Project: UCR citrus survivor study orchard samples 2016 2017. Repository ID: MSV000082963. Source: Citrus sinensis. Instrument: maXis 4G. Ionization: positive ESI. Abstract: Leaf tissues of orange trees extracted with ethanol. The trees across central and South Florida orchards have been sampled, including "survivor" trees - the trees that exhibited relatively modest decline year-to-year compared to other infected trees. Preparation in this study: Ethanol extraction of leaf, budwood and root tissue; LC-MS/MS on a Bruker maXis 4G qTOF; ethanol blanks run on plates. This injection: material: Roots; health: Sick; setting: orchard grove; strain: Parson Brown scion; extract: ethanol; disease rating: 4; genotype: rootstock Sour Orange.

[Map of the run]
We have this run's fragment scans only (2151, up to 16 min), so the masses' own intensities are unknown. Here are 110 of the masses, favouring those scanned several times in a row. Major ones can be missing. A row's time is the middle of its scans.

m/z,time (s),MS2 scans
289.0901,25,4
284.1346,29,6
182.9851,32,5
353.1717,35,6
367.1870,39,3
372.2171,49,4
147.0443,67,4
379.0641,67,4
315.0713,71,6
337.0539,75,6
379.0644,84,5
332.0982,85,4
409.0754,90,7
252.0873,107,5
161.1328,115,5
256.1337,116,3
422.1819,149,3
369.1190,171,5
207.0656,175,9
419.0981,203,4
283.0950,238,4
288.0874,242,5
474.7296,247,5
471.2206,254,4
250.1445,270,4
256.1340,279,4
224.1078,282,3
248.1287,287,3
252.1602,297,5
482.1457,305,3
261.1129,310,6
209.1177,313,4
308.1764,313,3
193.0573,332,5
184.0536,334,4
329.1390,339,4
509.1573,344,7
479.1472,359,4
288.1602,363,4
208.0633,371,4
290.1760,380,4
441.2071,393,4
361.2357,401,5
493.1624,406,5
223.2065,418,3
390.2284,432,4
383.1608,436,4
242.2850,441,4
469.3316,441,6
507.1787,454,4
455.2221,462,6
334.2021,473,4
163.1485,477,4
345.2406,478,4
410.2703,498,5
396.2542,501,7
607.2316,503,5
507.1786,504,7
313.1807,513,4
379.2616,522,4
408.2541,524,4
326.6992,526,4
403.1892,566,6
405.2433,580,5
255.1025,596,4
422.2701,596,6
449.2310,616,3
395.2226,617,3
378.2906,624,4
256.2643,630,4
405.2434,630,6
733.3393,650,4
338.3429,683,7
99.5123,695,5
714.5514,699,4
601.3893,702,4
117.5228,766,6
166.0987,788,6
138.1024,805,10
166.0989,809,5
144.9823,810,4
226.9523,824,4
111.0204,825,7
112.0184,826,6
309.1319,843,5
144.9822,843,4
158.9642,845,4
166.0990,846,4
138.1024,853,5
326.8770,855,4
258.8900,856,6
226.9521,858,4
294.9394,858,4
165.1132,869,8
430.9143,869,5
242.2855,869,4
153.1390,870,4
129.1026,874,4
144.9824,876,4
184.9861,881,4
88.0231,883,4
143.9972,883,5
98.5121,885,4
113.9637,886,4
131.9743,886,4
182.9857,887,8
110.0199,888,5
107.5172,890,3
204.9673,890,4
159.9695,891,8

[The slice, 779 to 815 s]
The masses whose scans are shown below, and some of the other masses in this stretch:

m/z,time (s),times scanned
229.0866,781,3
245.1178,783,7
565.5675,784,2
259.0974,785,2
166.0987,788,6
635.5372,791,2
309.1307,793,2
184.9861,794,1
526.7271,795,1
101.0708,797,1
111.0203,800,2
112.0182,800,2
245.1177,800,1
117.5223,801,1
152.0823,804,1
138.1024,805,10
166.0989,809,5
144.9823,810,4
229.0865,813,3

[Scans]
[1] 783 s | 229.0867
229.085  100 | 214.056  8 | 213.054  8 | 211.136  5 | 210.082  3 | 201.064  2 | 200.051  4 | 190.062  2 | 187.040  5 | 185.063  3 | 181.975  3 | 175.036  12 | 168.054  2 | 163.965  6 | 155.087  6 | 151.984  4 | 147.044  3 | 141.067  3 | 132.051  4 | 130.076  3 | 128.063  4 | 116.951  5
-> Tentative composition C14H13O3+.

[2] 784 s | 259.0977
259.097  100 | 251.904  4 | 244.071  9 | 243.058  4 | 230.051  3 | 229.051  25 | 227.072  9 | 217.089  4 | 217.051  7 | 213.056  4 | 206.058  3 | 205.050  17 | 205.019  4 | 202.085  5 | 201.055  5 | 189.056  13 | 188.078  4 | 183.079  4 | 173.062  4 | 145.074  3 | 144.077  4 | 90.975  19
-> C15H15O4+; most likely C15H14O4 as [M+H]+. No structure assigned.
Annotated peaks:
  189.056 C11H9O3+ (C4H6O lost)
  201.055 C12H9O3+ (C3H6O lost)
  205.050 C11H9O4+ (C4H6 lost)
  213.056 C13H9O3+ (C2H6O lost)
  217.051 C12H9O4+ (C3H6 lost)
  227.072 C14H11O3+ (CH4O lost)
  229.051 C13H9O4+ (C2H6 lost)
  259.097 C15H15O4+ precursor
Ranked candidates for C15H14O4 [M+H]+:
  Ptaeroxylin, CC1=CCc2c(cc3oc(C)cc(=O)c3c2O)OC1 10%
  not listed 90%

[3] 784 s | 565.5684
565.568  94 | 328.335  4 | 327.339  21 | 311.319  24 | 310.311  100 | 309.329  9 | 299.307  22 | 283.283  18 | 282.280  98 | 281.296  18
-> [M+H]+ of C36H72N2O2; probably N-[2-(hexadecanoylamino)ethyl]octadecanamide, CCCCCCCCCCCCCCCCCC(=O)NCCNC(=O)CCCCCCCCCCCCCCC or a near isomer. Likely class: Fatty Acyls.
Annotated peaks:
  281.296 C18H37N2+
  282.280 C18H36NO+
  299.307 C18H39N2O+
  310.311 C20H40NO+
  327.339 C20H43N2O+
  565.568 C36H73N2O2+ precursor

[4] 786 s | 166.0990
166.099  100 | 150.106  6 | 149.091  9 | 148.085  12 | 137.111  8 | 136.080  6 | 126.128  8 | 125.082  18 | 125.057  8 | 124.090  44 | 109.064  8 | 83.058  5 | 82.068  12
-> Tentative composition C8H12N3O+. This scan alone may not settle the call.

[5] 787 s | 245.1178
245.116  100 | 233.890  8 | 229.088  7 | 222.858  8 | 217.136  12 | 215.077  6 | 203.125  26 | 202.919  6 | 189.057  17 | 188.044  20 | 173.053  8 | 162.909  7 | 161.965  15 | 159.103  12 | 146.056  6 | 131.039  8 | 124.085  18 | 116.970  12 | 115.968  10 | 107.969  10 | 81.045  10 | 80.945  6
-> Tentative composition C15H17O3+. This scan alone may not settle the call.

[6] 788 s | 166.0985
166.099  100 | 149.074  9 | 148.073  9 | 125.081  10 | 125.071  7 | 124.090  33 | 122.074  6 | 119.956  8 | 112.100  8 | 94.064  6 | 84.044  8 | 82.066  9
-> Fragments with one fitting formula: 84.044 C4H6NO+, 82.066 C5H8N+. Possible markers: 84.044 (glutamate or glutamine fragment).

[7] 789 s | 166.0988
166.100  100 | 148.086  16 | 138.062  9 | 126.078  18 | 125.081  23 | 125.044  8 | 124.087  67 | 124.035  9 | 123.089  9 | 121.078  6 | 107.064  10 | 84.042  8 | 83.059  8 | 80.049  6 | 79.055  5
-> Neutral losses: C2H2O to 124.087. Fragments with one fitting formula: 79.055 C6H7+.

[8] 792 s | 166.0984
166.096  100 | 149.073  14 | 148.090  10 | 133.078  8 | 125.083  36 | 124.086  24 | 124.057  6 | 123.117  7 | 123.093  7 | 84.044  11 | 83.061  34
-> Tentative composition C8H12N3O+. This scan alone may not settle the call.
Annotated peaks:
  83.061 C4H7N2+ (C4H5NO lost)
  84.044 C4H6NO+ (C4H6N2 lost)
  123.093 C7H11N2+ (HNCO lost)
  124.086 C6H10N3+ (C2H2O lost)
  166.096 C8H12N3O+ precursor

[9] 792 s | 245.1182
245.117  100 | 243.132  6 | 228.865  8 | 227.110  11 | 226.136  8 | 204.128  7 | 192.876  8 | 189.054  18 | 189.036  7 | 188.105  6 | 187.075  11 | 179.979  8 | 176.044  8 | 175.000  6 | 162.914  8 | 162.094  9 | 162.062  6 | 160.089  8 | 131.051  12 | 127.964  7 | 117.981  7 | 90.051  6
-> Tentative composition C15H17O3+. This scan alone may not settle the call.

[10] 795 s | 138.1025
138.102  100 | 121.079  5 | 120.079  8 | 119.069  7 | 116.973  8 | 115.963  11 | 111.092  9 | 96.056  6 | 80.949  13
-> C7H12N3+; most likely C7H11N3 as [M+H]+. No structure assigned.

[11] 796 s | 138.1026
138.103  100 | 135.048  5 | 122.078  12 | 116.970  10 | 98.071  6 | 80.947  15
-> Tentative composition C7H12N3+.

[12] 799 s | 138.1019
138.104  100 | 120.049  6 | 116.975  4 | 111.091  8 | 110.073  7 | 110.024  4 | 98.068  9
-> Tentative composition C7H12N3+. This scan alone may not settle the call.

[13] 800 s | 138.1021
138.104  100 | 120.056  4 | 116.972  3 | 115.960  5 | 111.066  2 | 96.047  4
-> Tentative composition C7H12N3+.

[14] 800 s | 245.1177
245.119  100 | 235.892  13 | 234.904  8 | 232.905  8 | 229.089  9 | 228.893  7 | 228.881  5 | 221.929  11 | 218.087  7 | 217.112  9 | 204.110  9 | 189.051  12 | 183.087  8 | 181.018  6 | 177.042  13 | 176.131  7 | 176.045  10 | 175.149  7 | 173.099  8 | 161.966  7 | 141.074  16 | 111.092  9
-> Tentative composition C15H17O3+. This scan alone may not settle the call.

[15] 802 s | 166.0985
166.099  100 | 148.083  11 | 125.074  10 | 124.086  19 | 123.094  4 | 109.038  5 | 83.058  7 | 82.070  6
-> Tentative composition C8H12N3O+. This scan alone may not settle the call.

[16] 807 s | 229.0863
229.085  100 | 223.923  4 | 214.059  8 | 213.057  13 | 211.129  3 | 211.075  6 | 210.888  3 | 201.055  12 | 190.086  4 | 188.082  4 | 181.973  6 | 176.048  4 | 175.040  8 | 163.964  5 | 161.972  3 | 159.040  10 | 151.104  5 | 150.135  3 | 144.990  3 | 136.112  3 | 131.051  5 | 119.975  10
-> Ion formula C14H13O3+; adduct and structure open.

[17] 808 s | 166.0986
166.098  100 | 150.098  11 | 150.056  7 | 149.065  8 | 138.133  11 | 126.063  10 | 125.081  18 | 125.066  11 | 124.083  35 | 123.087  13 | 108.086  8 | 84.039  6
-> Tentative composition C8H12N3O+. This scan alone may not settle the call.

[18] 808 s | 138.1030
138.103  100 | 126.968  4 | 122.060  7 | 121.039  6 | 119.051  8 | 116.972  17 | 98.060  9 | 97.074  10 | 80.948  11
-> Tentative composition C7H12N3+. This scan alone may not settle the call.

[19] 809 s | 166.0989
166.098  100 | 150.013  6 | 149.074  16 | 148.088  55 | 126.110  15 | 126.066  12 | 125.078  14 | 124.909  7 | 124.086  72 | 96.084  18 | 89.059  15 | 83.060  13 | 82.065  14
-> Neutral losses: NH3 to 149.074, H2O to 148.088. Formula candidates: C8H12N3O+ 0.74. Top candidate: [M+H]+ of C8H11N3O. If C8H12N3O+: assigned product ions: 148.088 C8H10N3+, 126.066 C5H8N3O+, 124.086 C6H10N3+, 83.060 C4H7N2+, 82.065 C5H8N+.

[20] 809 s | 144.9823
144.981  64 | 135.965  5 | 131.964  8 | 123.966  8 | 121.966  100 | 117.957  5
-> Likely inorganic or metal-containing ion.

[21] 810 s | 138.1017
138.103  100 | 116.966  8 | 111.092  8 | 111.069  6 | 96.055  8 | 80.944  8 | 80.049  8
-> C7H12N3+; most likely C7H11N3 as [M+H]+. No structure assigned. This scan alone may not settle the call.
Annotated peaks:
  80.049 C5H6N+ (C2H6N2 lost)
  96.055 C4H6N3+ (C3H6 lost)
  111.092 C6H11N2+ (HCN lost)
  138.103 C7H12N3+ precursor
Ranked candidates for C7H11N3 [M+H]+:
  Isaxonine, CC(C)Nc1ncccn1 28%
  2-methyl-1,2,3,4-tetrahydroimidazo[1,5-a]pyrimidine, CC1CCn2cncc2N1 4%
  not listed 68%

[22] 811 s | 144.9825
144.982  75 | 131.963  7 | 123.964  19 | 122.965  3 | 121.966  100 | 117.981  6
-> Likely inorganic or metal-containing ion.

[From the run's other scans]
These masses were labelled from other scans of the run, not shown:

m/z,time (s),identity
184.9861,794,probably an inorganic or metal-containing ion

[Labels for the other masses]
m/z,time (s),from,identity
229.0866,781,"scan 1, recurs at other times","tentatively C14H13O3+ (perhaps background, or a peak's tail)"
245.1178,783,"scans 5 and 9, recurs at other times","tentatively C15H17O3+ (perhaps background, or a peak's tail)"
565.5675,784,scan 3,"likely N-[2-(hexadecanoylamino)ethyl]octadecanamide or an isomer, C36H72N2O2 [M+H]+, usually a lab contaminant"
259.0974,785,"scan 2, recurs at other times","probably C15H14O4 [M+H]+ (perhaps background, or a peak's tail)"
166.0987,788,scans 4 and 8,tentatively C8H12N3O+
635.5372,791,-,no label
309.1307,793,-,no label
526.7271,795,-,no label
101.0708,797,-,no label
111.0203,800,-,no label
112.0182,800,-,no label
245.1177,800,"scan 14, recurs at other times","tentatively C15H17O3+ (perhaps background, or a peak's tail)"
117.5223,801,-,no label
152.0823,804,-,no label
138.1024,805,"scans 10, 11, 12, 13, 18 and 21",probably C7H11N3 [M+H]+
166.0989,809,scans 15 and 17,tentatively C8H12N3O+
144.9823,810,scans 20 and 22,probably an inorganic or metal-containing ion
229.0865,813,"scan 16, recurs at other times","probably C14H13O3+ (perhaps background, or a peak's tail)"